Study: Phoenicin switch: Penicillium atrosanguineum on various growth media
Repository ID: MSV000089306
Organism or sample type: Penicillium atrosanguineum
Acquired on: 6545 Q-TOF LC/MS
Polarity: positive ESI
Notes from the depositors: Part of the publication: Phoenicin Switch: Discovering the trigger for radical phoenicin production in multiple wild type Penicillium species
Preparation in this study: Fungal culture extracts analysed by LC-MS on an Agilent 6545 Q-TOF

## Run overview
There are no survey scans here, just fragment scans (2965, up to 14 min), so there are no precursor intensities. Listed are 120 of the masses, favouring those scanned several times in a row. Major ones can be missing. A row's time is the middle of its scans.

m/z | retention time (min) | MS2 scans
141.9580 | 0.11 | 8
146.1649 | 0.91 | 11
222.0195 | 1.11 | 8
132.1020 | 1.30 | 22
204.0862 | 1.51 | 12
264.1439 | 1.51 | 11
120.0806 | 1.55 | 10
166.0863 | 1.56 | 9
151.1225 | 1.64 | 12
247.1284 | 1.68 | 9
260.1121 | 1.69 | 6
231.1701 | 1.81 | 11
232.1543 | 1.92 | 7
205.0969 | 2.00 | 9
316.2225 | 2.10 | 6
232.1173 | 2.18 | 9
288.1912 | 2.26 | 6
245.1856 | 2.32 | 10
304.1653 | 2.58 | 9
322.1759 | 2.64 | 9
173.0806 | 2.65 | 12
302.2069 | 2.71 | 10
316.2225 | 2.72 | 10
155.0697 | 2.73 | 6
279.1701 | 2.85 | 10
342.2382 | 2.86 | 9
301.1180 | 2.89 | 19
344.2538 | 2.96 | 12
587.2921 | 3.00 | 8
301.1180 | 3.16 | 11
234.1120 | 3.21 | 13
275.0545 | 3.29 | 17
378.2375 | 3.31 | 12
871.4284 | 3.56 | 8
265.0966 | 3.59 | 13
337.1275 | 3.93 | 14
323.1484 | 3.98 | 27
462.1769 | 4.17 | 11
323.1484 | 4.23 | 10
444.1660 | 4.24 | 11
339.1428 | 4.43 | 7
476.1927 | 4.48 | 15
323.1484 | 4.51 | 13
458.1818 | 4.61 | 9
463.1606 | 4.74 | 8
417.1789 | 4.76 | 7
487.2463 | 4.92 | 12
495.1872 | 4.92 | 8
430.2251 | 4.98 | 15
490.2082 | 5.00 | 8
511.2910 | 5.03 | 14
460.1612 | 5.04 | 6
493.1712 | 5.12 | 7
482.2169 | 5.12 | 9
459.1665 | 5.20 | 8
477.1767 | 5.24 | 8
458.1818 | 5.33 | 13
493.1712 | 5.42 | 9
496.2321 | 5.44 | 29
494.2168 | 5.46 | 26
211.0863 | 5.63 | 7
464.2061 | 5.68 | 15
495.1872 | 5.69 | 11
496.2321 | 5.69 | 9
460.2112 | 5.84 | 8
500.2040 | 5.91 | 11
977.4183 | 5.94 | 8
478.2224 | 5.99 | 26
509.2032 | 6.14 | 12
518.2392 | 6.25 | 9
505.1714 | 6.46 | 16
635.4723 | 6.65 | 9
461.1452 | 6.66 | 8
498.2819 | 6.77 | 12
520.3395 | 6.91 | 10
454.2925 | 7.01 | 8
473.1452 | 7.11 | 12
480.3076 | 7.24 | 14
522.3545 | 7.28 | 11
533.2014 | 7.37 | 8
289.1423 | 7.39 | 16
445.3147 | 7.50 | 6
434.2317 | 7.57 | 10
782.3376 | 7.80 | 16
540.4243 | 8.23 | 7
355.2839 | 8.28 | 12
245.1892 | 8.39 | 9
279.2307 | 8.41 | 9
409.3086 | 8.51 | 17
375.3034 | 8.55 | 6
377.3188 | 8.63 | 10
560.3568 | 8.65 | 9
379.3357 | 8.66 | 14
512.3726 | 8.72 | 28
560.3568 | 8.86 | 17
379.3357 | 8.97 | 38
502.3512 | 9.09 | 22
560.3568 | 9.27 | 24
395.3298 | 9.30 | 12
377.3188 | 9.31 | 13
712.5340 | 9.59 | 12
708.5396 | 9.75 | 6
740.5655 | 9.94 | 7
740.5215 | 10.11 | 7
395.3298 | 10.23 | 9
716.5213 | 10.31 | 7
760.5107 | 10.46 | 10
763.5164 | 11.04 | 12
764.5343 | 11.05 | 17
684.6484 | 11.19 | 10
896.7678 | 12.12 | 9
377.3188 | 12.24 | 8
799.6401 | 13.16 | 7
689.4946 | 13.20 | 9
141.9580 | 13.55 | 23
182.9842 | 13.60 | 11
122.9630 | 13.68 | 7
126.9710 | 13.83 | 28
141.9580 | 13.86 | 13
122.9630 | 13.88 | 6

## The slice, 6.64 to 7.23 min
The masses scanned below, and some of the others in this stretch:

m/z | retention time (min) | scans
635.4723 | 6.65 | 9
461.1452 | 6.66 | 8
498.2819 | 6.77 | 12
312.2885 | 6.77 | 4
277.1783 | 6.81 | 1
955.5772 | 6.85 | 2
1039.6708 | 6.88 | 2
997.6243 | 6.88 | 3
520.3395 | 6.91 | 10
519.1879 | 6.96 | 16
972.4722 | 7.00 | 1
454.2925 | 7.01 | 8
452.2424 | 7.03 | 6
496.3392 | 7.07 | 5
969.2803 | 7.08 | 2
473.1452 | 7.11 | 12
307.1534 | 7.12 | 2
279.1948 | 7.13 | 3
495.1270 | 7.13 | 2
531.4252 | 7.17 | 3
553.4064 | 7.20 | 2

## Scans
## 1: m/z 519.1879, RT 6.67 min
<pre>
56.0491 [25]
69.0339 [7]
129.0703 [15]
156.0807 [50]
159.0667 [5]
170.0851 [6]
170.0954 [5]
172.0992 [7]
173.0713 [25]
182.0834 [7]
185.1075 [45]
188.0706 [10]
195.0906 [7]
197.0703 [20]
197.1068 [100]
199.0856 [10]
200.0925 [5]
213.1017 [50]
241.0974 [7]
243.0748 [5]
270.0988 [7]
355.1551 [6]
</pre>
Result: Likely calcium adduct ion: CaC17H39N2O11S+.

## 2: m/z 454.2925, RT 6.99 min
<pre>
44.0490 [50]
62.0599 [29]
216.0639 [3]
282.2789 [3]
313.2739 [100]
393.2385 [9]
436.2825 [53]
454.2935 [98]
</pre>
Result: LPE 16:0, C21H44NO7P, [M+H]+; lysophosphatidylethanolamine by its class-specific fragments.
Peak assignments: 454.2935 C21H45NO7P+ (precursor); 436.2825 C21H43NO6P+ (H2O lost); 393.2385 C19H38O6P+ (C2H7NO lost); 313.2739 C19H37O3+; 62.0599 C2H8NO+; 44.0490 C2H6N+

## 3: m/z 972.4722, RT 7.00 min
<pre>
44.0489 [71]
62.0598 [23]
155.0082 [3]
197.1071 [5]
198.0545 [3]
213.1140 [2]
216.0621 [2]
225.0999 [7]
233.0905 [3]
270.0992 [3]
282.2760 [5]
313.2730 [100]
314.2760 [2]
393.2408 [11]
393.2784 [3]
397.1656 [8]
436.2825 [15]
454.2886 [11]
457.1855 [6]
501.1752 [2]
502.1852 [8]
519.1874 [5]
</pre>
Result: Low-mass fragments fit 62.0598 C2H8NO+, 44.0489 C2H6N+. Formula: undetermined. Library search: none.

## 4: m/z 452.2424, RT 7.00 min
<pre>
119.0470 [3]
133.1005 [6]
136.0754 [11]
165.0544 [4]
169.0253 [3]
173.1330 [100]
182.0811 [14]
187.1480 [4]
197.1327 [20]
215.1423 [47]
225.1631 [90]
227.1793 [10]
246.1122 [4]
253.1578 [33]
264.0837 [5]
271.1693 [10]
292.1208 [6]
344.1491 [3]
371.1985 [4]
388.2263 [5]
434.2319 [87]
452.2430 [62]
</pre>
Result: Ion formula C27H34NO5+; adduct and structure open.
Peak assignments: 452.2430 C27H34NO5+ (precursor); 434.2319 C27H32NO4+ (H2O lost); 388.2263 C26H30NO2+ (CH2O2 + H2O lost); 271.1693 C18H23O2+; 253.1578 C18H21O+; 227.1793 C17H23+; 225.1631 C17H21+; 215.1423 C15H19O+; 197.1327 C15H17+; 187.1480 C14H19+; 182.0811 C9H12NO3+; 173.1330 C13H17+; 165.0544 C9H9O3+; 136.0754 C8H10NO+; 133.1005 C10H13+

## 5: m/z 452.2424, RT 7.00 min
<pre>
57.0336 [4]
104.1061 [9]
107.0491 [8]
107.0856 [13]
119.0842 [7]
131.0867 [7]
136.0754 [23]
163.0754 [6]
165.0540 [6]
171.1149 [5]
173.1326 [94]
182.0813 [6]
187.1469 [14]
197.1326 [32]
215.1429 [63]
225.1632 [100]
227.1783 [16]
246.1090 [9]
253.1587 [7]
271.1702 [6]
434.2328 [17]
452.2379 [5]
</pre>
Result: Ion formula C27H34NO5+; adduct and structure open. Class: Carboxylic acids and derivatives.
Peak assignments: 452.2379 C27H34NO5+ (precursor); 434.2328 C27H32NO4+ (H2O lost); 253.1587 C18H21O+; 227.1783 C17H23+; 225.1632 C17H21+; 215.1429 C15H19O+; 197.1326 C15H17+; 187.1469 C14H19+; 182.0813 C9H12NO3+; 173.1326 C13H17+; 165.0540 C9H9O3+; 163.0754 C10H11O2+; 136.0754 C8H10NO+; 107.0856 C8H11+; 107.0491 C7H7O+; 104.1061 C5H14NO+
Candidates for C27H33NO5 [M+H]+, with the chance of each: CC=C(C)C=C(C)C=CC=C(C)C=CC(=O)C(C)C(=O)NC(Cc1ccc(O)cc1)C(=O)O 0.13; something else 0.87

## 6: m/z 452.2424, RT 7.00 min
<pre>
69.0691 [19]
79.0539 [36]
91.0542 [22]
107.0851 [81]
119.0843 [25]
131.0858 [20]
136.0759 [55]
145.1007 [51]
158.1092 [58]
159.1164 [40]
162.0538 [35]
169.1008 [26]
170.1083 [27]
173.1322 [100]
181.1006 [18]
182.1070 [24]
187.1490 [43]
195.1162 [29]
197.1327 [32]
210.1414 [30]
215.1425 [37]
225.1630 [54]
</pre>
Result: [M+H]+ of C27H33NO5; a weak lead is CC=C(C)C=C(C)C=CC=C(C)C=CC(=O)C(C)C(=O)NC(Cc1ccc(O)cc1)C(=O)O or something close to it.
Peak assignments: 225.1630 C17H21+; 215.1425 C15H19O+; 197.1327 C15H17+; 195.1162 C15H15+; 181.1006 C14H13+; 173.1322 C13H17+; 170.1083 C13H14+•; 169.1008 C13H13+; 162.0538 C9H8NO2+; 159.1164 C12H15+; 158.1092 C12H14+•; 145.1007 C11H13+; 136.0759 C8H10NO+; 131.0858 C10H11+; 107.0851 C8H11+; 91.0542 C7H7+; 79.0539 C6H7+; 69.0691 C5H9+
Candidates for C27H33NO5 [M+H]+, with the chance of each: CC=C(C)C=C(C)C=CC=C(C)C=CC(=O)C(C)C(=O)NC(Cc1ccc(O)cc1)C(=O)O 0.40; something else 0.60

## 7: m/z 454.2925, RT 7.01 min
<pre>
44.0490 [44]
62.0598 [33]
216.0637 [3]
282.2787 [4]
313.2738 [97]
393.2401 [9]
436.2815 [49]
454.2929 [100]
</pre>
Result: Fragments are those of a lysophosphatidylethanolamine. Mass fits LPE 16:0, C21H44NO7P, as [M+H]+.
Peak assignments: 454.2929 C21H45NO7P+ (precursor); 436.2815 C21H43NO6P+ (H2O lost); 393.2401 C19H38O6P+ (C2H7NO lost); 313.2738 C19H37O3+; 62.0598 C2H8NO+; 44.0490 C2H6N+

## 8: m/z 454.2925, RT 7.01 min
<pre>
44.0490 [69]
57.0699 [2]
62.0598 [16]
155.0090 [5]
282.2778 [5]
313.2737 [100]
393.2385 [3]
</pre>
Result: Level 3: LPE 16:0 | C21H44NO7P | [M+H]+.
Peak assignments: 313.2737 C19H37O3+; 282.2778 C18H36NO+; 62.0598 C2H8NO+; 44.0490 C2H6N+

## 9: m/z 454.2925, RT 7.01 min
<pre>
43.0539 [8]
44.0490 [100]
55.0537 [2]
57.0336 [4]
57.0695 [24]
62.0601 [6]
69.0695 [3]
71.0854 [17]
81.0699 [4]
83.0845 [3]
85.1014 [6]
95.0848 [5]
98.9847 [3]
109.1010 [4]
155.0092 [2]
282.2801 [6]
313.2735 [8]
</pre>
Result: Tentatively the lipid LPE 16:0 (C21H44NO7P, [M+H]+).
Peak assignments: 313.2735 C19H37O3+; 95.0848 C7H11+; 85.1014 C6H13+; 81.0699 C6H9+; 71.0854 C5H11+; 62.0601 C2H8NO+; 57.0695 C4H9+; 44.0490 C2H6N+; 43.0539 C3H7+

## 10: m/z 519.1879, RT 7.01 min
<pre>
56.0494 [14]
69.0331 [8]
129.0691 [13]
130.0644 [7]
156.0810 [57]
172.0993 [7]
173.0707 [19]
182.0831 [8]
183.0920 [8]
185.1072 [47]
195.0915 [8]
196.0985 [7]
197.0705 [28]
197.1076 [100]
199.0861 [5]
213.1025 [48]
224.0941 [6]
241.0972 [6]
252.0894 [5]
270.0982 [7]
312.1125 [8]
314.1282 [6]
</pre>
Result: Likely calcium adduct ion: CaC17H39N2O11S+.

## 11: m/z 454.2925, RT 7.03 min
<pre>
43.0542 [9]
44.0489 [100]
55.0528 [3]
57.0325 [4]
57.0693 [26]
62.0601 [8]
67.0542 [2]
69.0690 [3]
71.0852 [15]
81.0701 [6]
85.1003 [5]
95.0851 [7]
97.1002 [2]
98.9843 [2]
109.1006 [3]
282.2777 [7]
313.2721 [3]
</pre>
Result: Tentatively the lipid LPE 16:0 (C21H44NO7P, [M+H]+).
Peak assignments: 282.2777 C18H36NO+; 95.0851 C7H11+; 85.1003 C6H13+; 81.0701 C6H9+; 71.0852 C5H11+; 62.0601 C2H8NO+; 57.0693 C4H9+; 44.0489 C2H6N+; 43.0542 C3H7+

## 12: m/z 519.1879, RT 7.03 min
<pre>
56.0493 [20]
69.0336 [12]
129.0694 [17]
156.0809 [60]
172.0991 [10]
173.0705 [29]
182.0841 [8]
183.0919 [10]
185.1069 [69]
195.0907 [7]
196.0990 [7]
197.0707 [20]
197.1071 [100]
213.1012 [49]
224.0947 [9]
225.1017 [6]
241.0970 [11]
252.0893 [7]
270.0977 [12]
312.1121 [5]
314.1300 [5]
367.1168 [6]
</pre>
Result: Likely calcium adduct ion: CaC17H39N2O11S+.

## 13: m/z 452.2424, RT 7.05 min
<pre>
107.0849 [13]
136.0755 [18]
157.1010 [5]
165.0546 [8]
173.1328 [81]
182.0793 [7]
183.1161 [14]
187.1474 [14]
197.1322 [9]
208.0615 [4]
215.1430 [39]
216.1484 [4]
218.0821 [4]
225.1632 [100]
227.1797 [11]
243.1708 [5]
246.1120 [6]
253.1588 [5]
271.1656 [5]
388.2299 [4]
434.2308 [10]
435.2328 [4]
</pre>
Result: Ion formula C27H34NO5+; adduct and structure open.
Peak assignments: 434.2308 C27H32NO4+ (H2O lost); 253.1588 C18H21O+; 246.1120 C14H16NO3+; 227.1797 C17H23+; 225.1632 C17H21+; 215.1430 C15H19O+; 197.1322 C15H17+; 187.1474 C14H19+; 183.1161 C14H15+; 173.1328 C13H17+; 165.0546 C9H9O3+; 157.1010 C12H13+; 136.0755 C8H10NO+; 107.0849 C8H11+
Candidates for C27H33NO5 [M+H]+, with the chance of each: CC=C(C)C=C(C)C=CC=C(C)C=CC(=O)C(C)C(=O)NC(Cc1ccc(O)cc1)C(=O)O 0.13; something else 0.87

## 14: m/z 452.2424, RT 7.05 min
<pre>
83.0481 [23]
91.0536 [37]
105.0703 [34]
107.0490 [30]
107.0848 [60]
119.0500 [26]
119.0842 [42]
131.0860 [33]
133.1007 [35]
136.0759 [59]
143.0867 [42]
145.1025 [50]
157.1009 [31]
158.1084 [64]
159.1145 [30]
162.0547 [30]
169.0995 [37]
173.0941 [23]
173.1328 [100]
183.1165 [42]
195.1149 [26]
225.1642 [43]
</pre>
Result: [M+H]+ of C27H33NO5; a weak lead is CC=C(C)C=C(C)C=CC=C(C)C=CC(=O)C(C)C(=O)NC(Cc1ccc(O)cc1)C(=O)O or something close to it.
Peak assignments: 225.1642 C17H21+; 183.1165 C14H15+; 173.1328 C13H17+; 162.0547 C9H8NO2+; 158.1084 C12H14+•; 157.1009 C12H13+; 136.0759 C8H10NO+; 133.1007 C10H13+; 131.0860 C10H11+; 107.0848 C8H11+; 107.0490 C7H7O+; 105.0703 C8H9+; 91.0536 C7H7+; 83.0481 C5H7O+
Candidates for C27H33NO5 [M+H]+, with the chance of each: CC=C(C)C=C(C)C=CC=C(C)C=CC(=O)C(C)C(=O)NC(Cc1ccc(O)cc1)C(=O)O 0.40; something else 0.60

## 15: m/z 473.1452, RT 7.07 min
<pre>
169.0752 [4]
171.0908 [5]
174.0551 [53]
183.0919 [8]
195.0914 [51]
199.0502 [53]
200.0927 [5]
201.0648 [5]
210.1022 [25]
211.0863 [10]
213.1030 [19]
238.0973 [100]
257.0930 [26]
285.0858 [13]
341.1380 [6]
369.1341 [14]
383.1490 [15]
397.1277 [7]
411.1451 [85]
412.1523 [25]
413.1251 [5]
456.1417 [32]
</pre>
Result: C25H21N4O6+; most likely C25H20N4O6 as [M+H]+. No structure assigned.
Peak assignments: 456.1417 C25H20N4O5+•; 412.1523 C24H20N4O3+•; 411.1451 C24H19N4O3+ (CH2O3 lost); 397.1277 C23H17N4O3+ (C2H4O3 lost); 383.1490 C23H19N4O2+ (C2H2O4 lost); 285.0858 C15H13N2O4+; 238.0973 C14H12N3O+; 211.0863 C13H11N2O+; 210.1022 C13H12N3+; 201.0648 C11H9N2O2+; 199.0502 C11H7N2O2+; 195.0914 C13H11N2+; 183.0919 C12H11N2+; 174.0551 C10H8NO2+; 171.0908 C11H11N2+

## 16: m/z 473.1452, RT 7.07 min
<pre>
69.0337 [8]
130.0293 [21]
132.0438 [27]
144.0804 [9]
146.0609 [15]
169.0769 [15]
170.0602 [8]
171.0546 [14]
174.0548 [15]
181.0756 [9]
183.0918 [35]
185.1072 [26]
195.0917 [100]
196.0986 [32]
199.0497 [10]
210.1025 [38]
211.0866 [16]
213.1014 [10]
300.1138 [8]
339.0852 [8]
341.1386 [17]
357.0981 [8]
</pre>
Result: C25H21N4O6+; most likely C25H20N4O6 as [M+H]+. No structure assigned.
Peak assignments: 357.0981 C20H13N4O3+; 339.0852 C19H15O6+; 213.1014 C13H13N2O+; 211.0866 C13H11N2O+; 210.1025 C13H12N3+; 199.0497 C11H7N2O2+; 196.0986 C13H12N2+•; 195.0917 C13H11N2+; 185.1072 C12H13N2+; 183.0918 C12H11N2+; 181.0756 C12H9N2+; 174.0548 C10H8NO2+; 171.0546 C10H7N2O+; 170.0602 C11H8NO+; 144.0804 C10H10N+; 132.0438 C8H6NO+; 69.0337 C4H5O+

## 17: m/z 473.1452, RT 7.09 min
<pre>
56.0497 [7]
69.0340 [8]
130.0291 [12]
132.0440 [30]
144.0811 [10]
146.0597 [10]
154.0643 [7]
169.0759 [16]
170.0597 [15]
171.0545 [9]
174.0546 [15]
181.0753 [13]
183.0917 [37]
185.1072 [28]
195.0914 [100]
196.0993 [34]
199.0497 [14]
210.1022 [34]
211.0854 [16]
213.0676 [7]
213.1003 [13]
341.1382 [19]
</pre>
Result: C25H21N4O6+; most likely C25H20N4O6 as [M+H]+. No structure assigned. Class: Carboxylic acids and derivatives.
Peak assignments: 211.0854 C13H11N2O+; 210.1022 C13H12N3+; 199.0497 C11H7N2O2+; 196.0993 C13H12N2+•; 195.0914 C13H11N2+; 185.1072 C12H13N2+; 183.0917 C12H11N2+; 181.0753 C12H9N2+; 174.0546 C10H8NO2+; 171.0545 C10H7N2O+; 170.0597 C11H8NO+; 169.0759 C11H9N2+; 154.0643 C11H8N+; 146.0597 C9H8NO+; 144.0811 C10H10N+; 132.0440 C8H6NO+; 69.0340 C4H5O+; 56.0497 C3H6N+

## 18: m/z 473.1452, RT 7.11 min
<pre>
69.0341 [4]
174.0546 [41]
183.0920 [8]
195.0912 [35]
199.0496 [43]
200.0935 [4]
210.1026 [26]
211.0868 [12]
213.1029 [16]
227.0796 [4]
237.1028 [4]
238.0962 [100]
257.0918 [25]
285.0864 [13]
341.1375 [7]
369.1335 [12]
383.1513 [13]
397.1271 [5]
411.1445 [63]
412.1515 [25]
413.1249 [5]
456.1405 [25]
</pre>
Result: C25H21N4O6+; most likely C25H20N4O6 as [M+H]+. No structure assigned.
Peak assignments: 456.1405 C25H20N4O5+•; 413.1249 C23H17N4O4+ (C2H4O2 lost); 412.1515 C24H20N4O3+•; 411.1445 C24H19N4O3+ (CH2O3 lost); 383.1513 C23H19N4O2+ (C2H2O4 lost); 285.0864 C15H13N2O4+; 257.0918 C14H13N2O3+; 238.0962 C14H12N3O+; 237.1028 C15H13N2O+; 213.1029 C13H13N2O+; 211.0868 C13H11N2O+; 210.1026 C13H12N3+; 199.0496 C11H7N2O2+; 195.0912 C13H11N2+; 183.0920 C12H11N2+; 174.0546 C10H8NO2+; 69.0341 C4H5O+

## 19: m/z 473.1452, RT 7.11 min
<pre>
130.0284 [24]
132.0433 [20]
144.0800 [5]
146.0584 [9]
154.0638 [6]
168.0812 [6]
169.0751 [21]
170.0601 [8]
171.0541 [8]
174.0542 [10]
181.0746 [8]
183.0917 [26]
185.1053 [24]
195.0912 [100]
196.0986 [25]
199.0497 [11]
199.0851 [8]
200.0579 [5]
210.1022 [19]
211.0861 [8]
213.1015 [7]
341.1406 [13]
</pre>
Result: C25H21N4O6+; most likely C25H20N4O6 as [M+H]+. No structure assigned.
Peak assignments: 213.1015 C13H13N2O+; 211.0861 C13H11N2O+; 210.1022 C13H12N3+; 199.0497 C11H7N2O2+; 196.0986 C13H12N2+•; 195.0912 C13H11N2+; 183.0917 C12H11N2+; 174.0542 C10H8NO2+; 171.0541 C10H7N2O+; 170.0601 C11H8NO+; 169.0751 C11H9N2+; 168.0812 C12H10N+; 144.0800 C10H10N+; 132.0433 C8H6NO+

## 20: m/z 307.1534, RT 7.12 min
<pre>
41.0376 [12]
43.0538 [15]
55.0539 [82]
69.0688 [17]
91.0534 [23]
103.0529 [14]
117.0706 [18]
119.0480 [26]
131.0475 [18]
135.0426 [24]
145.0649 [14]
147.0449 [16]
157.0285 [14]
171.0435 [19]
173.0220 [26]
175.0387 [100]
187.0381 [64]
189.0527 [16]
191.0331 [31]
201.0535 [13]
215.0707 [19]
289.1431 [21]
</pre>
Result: Tentative composition C17H23O5+. This scan alone may not settle the call.
Peak assignments: 289.1431 C17H21O4+ (H2O lost); 191.0331 C10H7O4+; 175.0387 C10H7O3+; 145.0649 C10H9O+; 119.0480 C8H7O+; 117.0706 C9H9+; 91.0534 C7H7+; 55.0539 C4H7+; 43.0538 C3H7+; 41.0376 C3H5+

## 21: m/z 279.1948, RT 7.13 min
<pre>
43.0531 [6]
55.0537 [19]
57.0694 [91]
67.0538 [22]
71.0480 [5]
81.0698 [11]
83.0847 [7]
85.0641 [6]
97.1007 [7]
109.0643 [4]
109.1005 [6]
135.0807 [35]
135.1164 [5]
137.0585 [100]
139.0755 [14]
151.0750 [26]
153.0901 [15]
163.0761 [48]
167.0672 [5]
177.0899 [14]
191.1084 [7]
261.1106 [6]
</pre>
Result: Ion formula C17H27O3+; adduct and structure open.
Peak assignments: 177.0899 C11H13O2+; 153.0901 C9H13O2+; 151.0750 C9H11O2+; 139.0755 C8H11O2+; 135.1164 C10H15+; 135.0807 C9H11O+; 109.1005 C8H13+; 109.0643 C7H9O+; 97.1007 C7H13+; 85.0641 C5H9O+; 83.0847 C6H11+; 81.0698 C6H9+; 67.0538 C5H7+; 57.0694 C4H9+; 55.0537 C4H7+
Candidates for C17H26O3 [M+H]+, with the chance of each: 3-heptyl-7-methyl-3,4-dihydro-1H-isochromene-6,8-diol, CCCCCCCC1Cc2cc(O)c(C)c(O)c2CO1 0.09; Pseudoanguillosporin A, CCCCCCCC1Cc2c(C)c(O)cc(O)c2CO1 0.09; CCCCCCCC1Cc2cc(OC)cc(O)c2CO1 (in silico) 0.09; something else 0.73

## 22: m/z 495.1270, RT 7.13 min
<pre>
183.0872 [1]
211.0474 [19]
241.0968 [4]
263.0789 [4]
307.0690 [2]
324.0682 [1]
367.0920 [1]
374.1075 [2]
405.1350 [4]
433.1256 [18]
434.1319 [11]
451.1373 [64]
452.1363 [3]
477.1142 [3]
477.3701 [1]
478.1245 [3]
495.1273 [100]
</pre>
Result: Appears at about the same time as scan 15, and the two masses fit one molecule, C25H20N4O6, as [M+H]+ there and [M+Na]+ here. So this ion is probably C25H20N4NaO6+.
Peak assignments: 495.1273 C25H20N4NaO6+ (precursor); 477.1142 C25H18N4NaO5+ (H2O lost); 451.1373 C24H20N4NaO4+ (CO2 lost); 433.1256 C24H18N4NaO3+ (CH2O3 lost); 263.0789 C14H12N2NaO2+; 241.0968 C14H13N2O2+; 211.0474 C10H8N2NaO2+

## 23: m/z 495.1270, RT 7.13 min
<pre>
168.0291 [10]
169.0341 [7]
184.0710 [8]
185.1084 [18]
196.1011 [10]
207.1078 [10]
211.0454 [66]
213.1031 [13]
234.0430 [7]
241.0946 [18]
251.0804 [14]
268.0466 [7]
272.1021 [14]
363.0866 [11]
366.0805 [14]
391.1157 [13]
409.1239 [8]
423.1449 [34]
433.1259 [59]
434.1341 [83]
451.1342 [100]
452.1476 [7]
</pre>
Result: Appears at about the same time as scan 15, and together they fit one molecule, C25H20N4O6, as [M+H]+ there and [M+Na]+ here. So this ion is probably C25H20N4NaO6+.
Peak assignments: 433.1259 C24H18N4NaO3+ (CH2O3 lost); 366.0805 C17H15N2NaO6+•; 272.1021 C14H14N3O3+; 251.0804 C15H11N2O2+; 211.0454 C7H7N4O4+; 184.0710 C7H10N3O3+; 168.0291 C7H6NO4+

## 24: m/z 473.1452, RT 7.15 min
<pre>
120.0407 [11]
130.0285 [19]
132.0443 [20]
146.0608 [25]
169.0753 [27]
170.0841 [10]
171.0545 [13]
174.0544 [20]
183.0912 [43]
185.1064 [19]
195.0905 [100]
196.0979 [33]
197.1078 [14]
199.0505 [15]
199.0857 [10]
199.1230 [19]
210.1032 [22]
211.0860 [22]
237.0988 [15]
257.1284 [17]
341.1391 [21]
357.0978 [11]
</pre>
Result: C25H21N4O6+; most likely C25H20N4O6 as [M+H]+. No structure assigned.
Peak assignments: 357.0978 C20H13N4O3+; 237.0988 C10H13N4O3+; 211.0860 C13H11N2O+; 199.1230 C13H15N2+; 199.0857 C12H11N2O+; 199.0505 C11H7N2O2+; 197.1078 C13H13N2+; 195.0905 C13H11N2+; 185.1064 C12H13N2+; 183.0912 C12H11N2+; 174.0544 C10H8NO2+; 171.0545 C10H7N2O+; 170.0841 C11H10N2+•; 169.0753 C11H9N2+; 146.0608 C9H8NO+; 132.0443 C8H6NO+

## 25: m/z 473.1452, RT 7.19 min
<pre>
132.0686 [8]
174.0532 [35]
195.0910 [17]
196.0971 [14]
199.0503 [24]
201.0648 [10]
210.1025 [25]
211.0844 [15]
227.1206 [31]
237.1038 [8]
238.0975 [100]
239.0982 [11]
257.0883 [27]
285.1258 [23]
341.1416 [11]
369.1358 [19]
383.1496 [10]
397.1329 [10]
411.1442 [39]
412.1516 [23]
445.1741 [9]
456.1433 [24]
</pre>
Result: C25H21N4O6+; most likely C25H20N4O6 as [M+H]+. No structure assigned.
Peak assignments: 456.1433 C25H20N4O5+•; 412.1516 C24H20N4O3+•; 411.1442 C24H19N4O3+ (CH2O3 lost); 383.1496 C23H19N4O2+ (C2H2O4 lost); 341.1416 C23H19NO2+•; 257.0883 C9H13N4O5+; 238.0975 C14H12N3O+; 211.0844 C10H13NO4+•; 210.1025 C13H12N3+; 201.0648 C11H9N2O2+; 199.0503 C11H7N2O2+; 195.0910 C13H11N2+; 174.0532 C8H6N4O+•

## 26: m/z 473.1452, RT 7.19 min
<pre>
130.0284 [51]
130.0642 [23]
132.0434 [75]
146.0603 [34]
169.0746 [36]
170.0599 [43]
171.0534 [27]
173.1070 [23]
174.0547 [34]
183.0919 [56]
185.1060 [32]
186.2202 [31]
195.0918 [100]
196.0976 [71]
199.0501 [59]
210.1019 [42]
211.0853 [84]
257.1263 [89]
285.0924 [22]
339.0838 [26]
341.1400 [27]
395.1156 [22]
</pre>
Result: Ion formula C25H21N4O6+; adduct and structure open. This scan alone may not settle the call.
Peak assignments: 341.1400 C21H17N4O+; 339.0838 C17H13N3O5+•; 210.1019 C13H12N3+; 199.0501 C11H7N2O2+; 195.0918 C13H11N2+; 183.0919 C12H11N2+; 174.0547 C10H8NO2+; 173.1070 C11H13N2+; 170.0599 C11H8NO+; 146.0603 C9H8NO+; 132.0434 C8H6NO+; 130.0642 C9H8N+

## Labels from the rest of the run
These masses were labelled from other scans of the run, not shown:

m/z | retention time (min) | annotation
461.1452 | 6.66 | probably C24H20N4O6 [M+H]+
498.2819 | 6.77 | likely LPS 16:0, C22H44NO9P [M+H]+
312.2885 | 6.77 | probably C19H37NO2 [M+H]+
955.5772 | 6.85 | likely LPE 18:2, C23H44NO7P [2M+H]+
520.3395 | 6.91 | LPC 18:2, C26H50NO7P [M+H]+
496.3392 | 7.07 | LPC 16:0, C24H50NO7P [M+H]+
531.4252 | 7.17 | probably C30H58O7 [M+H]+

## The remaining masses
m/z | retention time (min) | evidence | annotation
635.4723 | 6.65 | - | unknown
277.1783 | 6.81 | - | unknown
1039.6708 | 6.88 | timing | probably [2M+H]+ of the molecule that gives 520.3395 (LPC 18:2)
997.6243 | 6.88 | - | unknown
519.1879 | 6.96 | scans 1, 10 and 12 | probably a calcium adduct ion
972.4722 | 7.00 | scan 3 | unknown
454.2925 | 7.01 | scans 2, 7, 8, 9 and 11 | LPE 16:0, C21H44NO7P [M+H]+
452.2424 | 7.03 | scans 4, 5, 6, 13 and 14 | tentatively CC=C(C)C=C(C)C=CC=C(C)C=CC(=O)C(C)C(=O)NC(Cc1ccc(O)cc1)C(=O)O or an isomer, C27H33NO5 [M+H]+
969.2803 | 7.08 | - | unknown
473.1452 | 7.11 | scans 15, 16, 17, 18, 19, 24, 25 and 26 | probably C25H20N4O6 [M+H]+
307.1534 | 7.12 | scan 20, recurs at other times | tentatively C17H23O5+ (perhaps background, or a peak's tail)
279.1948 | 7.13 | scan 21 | C17H27O3+
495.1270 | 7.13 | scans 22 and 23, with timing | probably [M+Na]+ of the molecule that gives 473.1452 (C25H20N4O6)
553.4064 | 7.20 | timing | probably [M+Na]+ of the molecule that gives 531.4252 (C30H58O7)

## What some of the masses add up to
- At 6.91 min, 2 masses probably come from one molecule, LPC 18:2 (C26H50NO7P): 520.3395 [M+H]+ and 1039.6708 [2M+H]+.
- At 7.11 min, 2 masses probably come from one molecule, C25H20N4O6: 473.1452 [M+H]+ and 495.1270 [M+Na]+.
- At 7.17 min, 2 masses probably come from one molecule, C30H58O7: 531.4252 [M+H]+ and 553.4064 [M+Na]+.